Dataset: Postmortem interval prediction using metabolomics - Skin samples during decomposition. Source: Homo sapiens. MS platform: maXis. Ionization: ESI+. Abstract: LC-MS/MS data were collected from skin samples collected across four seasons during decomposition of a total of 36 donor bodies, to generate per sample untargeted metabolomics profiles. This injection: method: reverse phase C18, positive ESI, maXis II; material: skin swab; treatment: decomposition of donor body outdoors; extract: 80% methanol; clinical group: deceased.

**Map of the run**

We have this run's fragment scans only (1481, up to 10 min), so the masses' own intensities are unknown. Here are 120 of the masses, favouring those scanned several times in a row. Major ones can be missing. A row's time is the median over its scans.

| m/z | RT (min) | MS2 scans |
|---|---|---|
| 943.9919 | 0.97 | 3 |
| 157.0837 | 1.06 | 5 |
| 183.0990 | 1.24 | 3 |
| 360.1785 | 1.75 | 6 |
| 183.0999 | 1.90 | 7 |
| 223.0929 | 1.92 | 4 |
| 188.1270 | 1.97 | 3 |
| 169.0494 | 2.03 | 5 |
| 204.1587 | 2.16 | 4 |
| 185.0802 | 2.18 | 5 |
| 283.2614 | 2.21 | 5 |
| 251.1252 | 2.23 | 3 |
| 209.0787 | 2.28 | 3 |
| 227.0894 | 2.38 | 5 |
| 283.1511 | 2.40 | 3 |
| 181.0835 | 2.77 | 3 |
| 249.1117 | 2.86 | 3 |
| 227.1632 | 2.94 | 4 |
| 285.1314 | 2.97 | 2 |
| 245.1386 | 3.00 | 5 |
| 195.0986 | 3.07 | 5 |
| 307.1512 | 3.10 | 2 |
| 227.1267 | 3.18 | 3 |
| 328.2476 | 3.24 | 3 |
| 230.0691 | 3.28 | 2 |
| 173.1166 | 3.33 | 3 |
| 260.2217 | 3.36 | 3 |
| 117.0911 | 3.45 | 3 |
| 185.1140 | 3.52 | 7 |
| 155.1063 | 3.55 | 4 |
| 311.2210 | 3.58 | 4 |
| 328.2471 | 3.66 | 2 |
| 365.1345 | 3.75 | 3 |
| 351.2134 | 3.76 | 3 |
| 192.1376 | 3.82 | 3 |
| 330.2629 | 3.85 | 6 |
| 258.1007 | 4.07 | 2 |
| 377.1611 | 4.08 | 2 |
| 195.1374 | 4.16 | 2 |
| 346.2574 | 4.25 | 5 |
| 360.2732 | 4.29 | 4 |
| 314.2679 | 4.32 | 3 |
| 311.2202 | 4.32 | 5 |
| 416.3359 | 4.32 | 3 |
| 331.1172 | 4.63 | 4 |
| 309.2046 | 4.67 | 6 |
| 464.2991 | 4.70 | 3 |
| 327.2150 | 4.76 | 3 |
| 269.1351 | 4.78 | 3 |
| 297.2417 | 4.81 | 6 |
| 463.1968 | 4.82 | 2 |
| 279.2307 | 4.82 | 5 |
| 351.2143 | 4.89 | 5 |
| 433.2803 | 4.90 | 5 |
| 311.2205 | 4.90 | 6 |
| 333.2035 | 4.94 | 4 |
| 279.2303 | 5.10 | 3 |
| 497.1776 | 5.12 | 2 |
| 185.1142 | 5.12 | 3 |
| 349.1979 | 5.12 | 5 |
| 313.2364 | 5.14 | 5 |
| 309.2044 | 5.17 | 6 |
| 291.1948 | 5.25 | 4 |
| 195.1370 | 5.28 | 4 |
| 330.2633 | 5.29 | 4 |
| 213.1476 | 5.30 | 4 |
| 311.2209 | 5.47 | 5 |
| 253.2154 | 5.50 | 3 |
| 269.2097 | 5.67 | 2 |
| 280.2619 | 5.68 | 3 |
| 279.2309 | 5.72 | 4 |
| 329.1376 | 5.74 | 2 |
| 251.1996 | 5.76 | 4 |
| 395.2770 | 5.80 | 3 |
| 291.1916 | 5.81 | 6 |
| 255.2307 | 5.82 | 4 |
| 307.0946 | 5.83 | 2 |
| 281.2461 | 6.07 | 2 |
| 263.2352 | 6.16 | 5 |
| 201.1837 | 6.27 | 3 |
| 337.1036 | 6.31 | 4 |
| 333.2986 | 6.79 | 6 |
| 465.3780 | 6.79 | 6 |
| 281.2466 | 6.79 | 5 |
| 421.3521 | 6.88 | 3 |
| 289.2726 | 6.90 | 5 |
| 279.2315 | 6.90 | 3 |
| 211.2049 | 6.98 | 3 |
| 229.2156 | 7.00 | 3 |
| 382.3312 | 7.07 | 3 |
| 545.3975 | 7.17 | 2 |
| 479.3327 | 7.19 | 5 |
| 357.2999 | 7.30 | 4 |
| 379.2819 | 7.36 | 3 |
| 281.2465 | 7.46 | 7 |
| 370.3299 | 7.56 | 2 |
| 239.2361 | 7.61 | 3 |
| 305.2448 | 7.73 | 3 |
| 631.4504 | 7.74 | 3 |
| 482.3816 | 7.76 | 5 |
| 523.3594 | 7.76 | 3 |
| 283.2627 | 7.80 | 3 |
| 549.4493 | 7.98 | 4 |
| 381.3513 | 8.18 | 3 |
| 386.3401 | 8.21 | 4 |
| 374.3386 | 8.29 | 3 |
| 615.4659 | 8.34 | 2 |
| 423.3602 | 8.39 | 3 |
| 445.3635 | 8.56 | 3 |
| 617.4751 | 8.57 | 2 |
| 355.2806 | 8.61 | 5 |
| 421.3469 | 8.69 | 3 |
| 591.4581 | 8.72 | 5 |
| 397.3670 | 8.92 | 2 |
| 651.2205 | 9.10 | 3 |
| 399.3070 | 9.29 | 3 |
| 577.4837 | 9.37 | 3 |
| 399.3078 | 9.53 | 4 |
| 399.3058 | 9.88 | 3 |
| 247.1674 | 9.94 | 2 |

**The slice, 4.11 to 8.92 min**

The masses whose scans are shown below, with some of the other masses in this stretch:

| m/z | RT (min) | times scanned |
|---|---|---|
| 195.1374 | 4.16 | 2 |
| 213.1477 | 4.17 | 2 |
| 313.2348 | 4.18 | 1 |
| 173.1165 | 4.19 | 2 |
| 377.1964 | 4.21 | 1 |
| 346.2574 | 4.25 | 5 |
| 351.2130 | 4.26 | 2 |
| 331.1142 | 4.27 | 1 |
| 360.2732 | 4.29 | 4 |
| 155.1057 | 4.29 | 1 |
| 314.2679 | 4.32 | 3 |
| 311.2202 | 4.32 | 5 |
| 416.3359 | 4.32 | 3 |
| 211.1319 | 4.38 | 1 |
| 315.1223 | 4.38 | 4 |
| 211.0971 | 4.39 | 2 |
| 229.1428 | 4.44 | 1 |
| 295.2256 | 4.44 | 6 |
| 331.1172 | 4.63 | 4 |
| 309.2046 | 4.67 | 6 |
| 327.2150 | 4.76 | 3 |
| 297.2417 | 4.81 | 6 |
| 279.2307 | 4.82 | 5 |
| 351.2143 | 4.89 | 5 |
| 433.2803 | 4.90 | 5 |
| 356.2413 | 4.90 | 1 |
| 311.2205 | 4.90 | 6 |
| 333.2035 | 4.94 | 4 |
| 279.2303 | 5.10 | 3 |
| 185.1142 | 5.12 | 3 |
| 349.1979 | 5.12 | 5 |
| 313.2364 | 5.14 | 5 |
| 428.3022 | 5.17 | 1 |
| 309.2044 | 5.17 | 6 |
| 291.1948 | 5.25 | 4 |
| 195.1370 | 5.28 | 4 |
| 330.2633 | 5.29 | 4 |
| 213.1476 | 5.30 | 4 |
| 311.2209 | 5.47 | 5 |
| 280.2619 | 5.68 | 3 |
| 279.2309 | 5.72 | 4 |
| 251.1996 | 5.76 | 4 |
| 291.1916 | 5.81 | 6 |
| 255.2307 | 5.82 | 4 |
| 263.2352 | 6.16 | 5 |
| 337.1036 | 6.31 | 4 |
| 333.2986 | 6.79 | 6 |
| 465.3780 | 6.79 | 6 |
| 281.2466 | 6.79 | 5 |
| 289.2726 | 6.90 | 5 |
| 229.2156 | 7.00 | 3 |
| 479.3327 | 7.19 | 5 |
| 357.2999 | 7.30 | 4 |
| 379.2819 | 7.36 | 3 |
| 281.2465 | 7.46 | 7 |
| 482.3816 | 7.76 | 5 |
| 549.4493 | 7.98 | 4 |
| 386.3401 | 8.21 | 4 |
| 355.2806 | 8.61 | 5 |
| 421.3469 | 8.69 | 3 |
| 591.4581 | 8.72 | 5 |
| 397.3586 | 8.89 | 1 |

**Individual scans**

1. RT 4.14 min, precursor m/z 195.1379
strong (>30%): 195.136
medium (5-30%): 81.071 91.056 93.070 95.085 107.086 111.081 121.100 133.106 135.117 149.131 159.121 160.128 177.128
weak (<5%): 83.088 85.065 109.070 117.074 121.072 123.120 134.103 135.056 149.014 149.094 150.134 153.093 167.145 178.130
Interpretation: Fragments: 149.131 C11H17+, 93.070 C7H9+. Ion formula C12H19O2+; adduct and structure open. Estimated probability 1.00.

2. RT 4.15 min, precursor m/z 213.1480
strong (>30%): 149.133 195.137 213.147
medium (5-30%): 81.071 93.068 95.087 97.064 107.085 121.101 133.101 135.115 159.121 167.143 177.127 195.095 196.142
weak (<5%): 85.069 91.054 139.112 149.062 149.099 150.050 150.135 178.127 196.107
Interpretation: Fragment formulas: 195.137 C12H19O2+, 177.127 C12H17O+, 149.133 C11H17+, 107.085 C8H11+. Ion C12H21O3+, likely [M+H]+ of C12H20O3; structure open. Estimated probability 0.94.

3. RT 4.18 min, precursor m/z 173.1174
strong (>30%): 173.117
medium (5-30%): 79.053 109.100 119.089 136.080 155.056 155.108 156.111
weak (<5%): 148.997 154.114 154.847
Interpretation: Precursor loses H2O to 155.108. Ion C9H17O3+, likely [M+H]+ of C9H16O3; structure open. A better scan would help confirm this. Estimated probability 0.87.

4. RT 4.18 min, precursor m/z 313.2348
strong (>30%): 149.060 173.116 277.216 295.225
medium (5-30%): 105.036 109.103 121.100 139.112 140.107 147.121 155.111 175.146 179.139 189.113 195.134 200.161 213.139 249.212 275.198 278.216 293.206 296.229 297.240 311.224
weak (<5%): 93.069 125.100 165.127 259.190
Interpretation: Assigned product ions: 295.225 C18H31O3+, 277.216 C18H29O2+, 189.113 C9H17O4+, 173.116 C9H17O3+, 149.060 C9H9O2+, 109.103 C8H13+. Ion formula C18H33O4+; adduct and structure open. Estimated probability 1.00.

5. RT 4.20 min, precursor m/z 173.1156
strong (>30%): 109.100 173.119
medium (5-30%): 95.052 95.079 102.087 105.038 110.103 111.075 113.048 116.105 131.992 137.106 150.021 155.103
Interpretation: Precursor loses CH2O2 + H2O to 109.100. Ion formula C9H17O3+; adduct and structure open. A better scan would help confirm this.

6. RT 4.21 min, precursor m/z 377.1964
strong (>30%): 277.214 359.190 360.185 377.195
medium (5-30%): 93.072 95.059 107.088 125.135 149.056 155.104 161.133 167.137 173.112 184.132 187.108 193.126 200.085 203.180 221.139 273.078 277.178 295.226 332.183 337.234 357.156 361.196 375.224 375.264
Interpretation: Precursor loses H2O to 359.190. Formula: undetermined. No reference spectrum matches.

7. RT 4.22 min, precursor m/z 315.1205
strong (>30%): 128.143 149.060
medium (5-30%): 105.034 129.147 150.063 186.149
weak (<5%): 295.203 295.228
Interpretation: Tentative composition C18H19O5+. A better scan would help confirm this.

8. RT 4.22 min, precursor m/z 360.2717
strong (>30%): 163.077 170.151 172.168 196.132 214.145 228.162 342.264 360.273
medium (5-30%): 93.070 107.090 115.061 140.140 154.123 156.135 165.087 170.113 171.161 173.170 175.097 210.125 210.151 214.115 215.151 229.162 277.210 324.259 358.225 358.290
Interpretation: Precursor loses H2O to 342.264. Assigned ions: 228.162 C12H22NO3+, 214.145 C11H20NO3+, 172.168 C10H22NO+. Tentative composition C19H38NO5+. Estimated probability 0.88.

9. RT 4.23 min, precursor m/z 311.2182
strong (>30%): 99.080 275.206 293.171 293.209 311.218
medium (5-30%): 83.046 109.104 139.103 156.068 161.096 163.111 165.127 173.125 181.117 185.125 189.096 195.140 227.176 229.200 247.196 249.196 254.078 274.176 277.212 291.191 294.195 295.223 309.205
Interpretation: Precursor loses H2O to 293.209. Formula: undetermined. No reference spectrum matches.

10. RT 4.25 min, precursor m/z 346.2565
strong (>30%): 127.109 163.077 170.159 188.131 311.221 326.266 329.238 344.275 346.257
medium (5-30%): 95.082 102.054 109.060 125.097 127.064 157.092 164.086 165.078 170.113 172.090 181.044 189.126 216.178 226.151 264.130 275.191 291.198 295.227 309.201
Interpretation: Precursor loses H2O + NH3 to 311.221. Tentative composition C18H36NO5+. A better scan would help confirm this. Some main peaks are unassigned, so the spectrum may be mixed.

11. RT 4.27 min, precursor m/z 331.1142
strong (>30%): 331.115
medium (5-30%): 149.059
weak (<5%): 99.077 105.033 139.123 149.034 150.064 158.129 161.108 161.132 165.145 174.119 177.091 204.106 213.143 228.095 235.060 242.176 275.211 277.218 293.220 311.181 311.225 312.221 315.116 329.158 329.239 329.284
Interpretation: Tentative composition C18H19O6+. A better scan would help confirm this.

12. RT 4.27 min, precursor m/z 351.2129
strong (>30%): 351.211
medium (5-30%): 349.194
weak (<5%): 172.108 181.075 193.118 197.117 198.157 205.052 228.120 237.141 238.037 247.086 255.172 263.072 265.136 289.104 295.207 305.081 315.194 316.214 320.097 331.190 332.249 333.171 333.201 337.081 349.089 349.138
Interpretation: Precursor loses 2 H2O to 315.194. Ranked ion formulas (unconfirmed): C15H31N2O7+ 0.12. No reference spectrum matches.

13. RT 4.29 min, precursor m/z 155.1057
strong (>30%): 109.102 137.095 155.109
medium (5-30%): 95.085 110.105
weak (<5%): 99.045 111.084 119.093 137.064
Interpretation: Peaks explained: 137.095 C9H13O+, 109.102 C8H13+, 99.045 C5H7O2+, 95.085 C7H11+. Ion C9H15O2+, likely [M+H]+ of C9H14O2; structure open. Estimated probability 0.96.
Chance of each structure for C9H14O2 [M+H]+:
2-nonen-4-olide, CCCCCC1C=CC(=O)O1: 43%
2-butan-2-yl-2,3-dihydropyran-6-one, CCC(C)C1CC=CC(=O)O1: 5%
2-butyl-3-methyl-2H-furan-5-one, CCCCC1OC(=O)C=C1C: 3%
other: 49%

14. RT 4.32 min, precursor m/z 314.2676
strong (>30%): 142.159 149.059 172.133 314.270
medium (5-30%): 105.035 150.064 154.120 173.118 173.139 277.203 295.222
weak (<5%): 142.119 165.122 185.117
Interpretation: Assigned ions: 173.118 C9H17O3+, 172.133 C9H18NO2+, 142.159 C9H20N+. Tentative composition C18H36NO3+. Estimated probability 0.60.

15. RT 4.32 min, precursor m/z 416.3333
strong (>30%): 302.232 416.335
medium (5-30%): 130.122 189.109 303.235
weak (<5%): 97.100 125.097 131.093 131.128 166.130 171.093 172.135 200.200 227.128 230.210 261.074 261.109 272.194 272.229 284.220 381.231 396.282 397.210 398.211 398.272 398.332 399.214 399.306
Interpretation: Tentative composition C23H46NO5+. A better scan would help confirm this. Estimated probability 0.63.

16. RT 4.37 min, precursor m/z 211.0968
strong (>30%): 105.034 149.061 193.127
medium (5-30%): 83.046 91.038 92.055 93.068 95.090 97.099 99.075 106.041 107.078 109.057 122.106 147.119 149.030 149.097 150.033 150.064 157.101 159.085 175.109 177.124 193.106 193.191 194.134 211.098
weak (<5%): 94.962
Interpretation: Ion C11H15O4+, likely [M+H]+ of C11H14O4; structure open. Estimated probability 0.90. Likely class: Benzene and substituted derivatives. A better scan would help confirm this.
Chance of each structure for C11H14O4 [M+H]+:
2-(2-Hydroxyethoxy)ethyl benzoate, O=C(OCCOCCO)c1ccccc1: 45%
other: 55%

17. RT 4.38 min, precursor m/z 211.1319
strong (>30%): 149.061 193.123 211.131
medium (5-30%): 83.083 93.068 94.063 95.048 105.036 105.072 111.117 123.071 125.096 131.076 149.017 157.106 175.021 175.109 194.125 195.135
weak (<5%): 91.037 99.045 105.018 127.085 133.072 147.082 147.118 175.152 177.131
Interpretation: Fragment formulas: 193.123 C12H17O2+, 149.061 C9H9O2+, 147.118 C11H15+, 125.096 C8H13O+, 111.117 C8H15+, 95.048 C6H7O+. Ion formula C12H19O3+; adduct and structure open. Estimated probability 0.93.

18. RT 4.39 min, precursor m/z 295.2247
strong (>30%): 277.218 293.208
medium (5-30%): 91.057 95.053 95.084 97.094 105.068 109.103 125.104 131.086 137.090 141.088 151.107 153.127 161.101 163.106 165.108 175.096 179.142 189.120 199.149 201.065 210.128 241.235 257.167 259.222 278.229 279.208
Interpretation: Assigned product ions: 277.218 C18H29O2+, 179.142 C12H19O+, 153.127 C10H17O+, 131.086 C10H11+. Tentative composition C18H31O3+. Some main peaks are unassigned, so the spectrum may be mixed.

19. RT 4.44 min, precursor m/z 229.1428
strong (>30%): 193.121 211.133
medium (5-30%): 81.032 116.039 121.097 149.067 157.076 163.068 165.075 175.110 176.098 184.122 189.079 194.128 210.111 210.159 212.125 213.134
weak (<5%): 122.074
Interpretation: Precursor loses H2O to 211.133, 2 H2O to 193.121. Fragment formulas: 211.133 C12H19O3+, 193.121 C12H17O2+, 175.110 C12H15O+, 81.032 C5H5O+. Tentative composition C12H21O4+. Estimated probability 0.63.

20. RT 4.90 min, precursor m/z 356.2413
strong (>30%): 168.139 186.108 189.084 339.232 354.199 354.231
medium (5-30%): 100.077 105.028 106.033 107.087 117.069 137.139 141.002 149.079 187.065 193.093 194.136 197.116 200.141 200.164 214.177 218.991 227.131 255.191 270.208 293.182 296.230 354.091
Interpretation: Small ions: 107.087 C8H11+, 100.077 C5H10NO+. Formula: undetermined. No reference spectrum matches.

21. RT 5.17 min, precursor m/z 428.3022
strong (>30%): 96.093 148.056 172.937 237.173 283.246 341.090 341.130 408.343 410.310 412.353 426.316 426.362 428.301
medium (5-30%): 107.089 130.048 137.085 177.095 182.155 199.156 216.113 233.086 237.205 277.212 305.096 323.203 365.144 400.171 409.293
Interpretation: Tentative composition C23H42NO6+. A better scan would help confirm this. Some main peaks are unassigned, so the spectrum may be mixed.

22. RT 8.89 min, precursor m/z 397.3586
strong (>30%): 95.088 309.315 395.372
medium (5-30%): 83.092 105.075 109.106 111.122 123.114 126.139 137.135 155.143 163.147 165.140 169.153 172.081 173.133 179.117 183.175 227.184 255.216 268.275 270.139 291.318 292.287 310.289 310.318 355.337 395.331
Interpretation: Small ions: 165.140 C10H17N2+. Formula: undetermined. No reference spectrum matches.

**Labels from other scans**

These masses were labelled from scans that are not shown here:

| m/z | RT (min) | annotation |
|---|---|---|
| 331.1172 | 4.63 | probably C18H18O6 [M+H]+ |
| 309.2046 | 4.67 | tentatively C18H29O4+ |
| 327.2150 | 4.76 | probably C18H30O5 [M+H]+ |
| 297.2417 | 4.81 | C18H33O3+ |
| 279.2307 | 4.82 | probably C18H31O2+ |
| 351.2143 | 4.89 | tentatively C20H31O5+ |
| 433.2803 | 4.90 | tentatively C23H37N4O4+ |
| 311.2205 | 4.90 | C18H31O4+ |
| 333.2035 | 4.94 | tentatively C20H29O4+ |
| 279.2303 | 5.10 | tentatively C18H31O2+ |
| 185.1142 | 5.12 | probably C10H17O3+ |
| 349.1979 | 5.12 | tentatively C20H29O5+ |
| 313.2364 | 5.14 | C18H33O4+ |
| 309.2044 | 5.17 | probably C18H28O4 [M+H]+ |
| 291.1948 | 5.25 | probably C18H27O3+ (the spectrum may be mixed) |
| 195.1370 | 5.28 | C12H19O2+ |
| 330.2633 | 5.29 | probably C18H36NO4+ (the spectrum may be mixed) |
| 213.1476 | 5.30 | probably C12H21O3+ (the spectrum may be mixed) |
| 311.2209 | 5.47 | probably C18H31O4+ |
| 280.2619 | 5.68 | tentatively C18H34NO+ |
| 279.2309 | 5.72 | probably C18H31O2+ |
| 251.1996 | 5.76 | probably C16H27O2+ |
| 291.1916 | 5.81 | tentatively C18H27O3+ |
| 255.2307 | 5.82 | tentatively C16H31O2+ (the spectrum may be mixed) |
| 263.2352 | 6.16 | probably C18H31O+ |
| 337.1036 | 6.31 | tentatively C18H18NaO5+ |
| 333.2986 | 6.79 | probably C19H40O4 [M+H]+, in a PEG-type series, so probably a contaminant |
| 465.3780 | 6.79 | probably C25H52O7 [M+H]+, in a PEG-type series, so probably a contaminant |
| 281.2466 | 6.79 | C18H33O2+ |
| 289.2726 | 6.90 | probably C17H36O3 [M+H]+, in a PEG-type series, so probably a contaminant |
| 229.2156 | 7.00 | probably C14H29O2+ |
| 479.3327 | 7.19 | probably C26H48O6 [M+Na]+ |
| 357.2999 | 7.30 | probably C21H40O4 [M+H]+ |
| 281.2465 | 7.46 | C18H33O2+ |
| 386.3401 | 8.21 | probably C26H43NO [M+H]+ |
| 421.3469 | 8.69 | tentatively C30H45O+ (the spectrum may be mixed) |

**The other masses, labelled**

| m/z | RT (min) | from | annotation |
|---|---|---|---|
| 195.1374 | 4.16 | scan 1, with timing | probably [M+H-H2O]+ of the molecule that gives 213.1477 (C12H20O3) |
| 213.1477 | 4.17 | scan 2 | probably C12H20O3 [M+H]+ |
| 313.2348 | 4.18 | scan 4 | C18H33O4+ |
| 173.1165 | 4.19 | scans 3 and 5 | probably C9H16O3 [M+H]+ |
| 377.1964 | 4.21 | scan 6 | not assigned |
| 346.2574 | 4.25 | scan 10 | tentatively C18H36NO5+ (the spectrum may be mixed) |
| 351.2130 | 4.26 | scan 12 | not assigned |
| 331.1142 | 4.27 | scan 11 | tentatively C18H19O6+ |
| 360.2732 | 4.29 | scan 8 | tentatively C19H38NO5+ |
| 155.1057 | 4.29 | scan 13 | probably C9H14O2 [M+H]+ |
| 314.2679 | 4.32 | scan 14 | tentatively C18H36NO3+ |
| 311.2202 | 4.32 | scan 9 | not assigned |
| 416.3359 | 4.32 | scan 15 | tentatively C23H46NO5+ |
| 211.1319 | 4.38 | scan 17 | C12H19O3+ |
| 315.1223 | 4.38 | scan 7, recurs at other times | tentatively C18H19O5+ (perhaps background, or a peak's tail) |
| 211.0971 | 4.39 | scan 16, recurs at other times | probably C11H14O4 [M+H]+ (perhaps background, or a peak's tail) |
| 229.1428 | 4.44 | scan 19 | tentatively C12H21O4+ |
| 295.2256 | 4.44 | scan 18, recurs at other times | tentatively C18H31O3+ (the spectrum may be mixed) (perhaps background, or a peak's tail) |
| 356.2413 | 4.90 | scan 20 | not assigned |
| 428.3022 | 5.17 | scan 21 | tentatively C23H42NO6+ (the spectrum may be mixed) |
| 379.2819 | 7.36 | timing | probably [M+Na]+ of the molecule that gives 357.2999 (C21H40O4) |
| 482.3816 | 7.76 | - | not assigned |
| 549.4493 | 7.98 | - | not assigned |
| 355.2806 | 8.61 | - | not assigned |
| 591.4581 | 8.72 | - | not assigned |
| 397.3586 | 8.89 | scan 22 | not assigned |

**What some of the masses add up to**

- At 4.17 min, 2 masses probably come from one molecule, C12H20O3: 213.1477 [M+H]+ and 195.1374 [M+H-H2O]+.
- At 7.30 min, 2 masses probably come from one molecule, C21H40O4: 357.2999 [M+H]+ and 379.2819 [M+Na]+.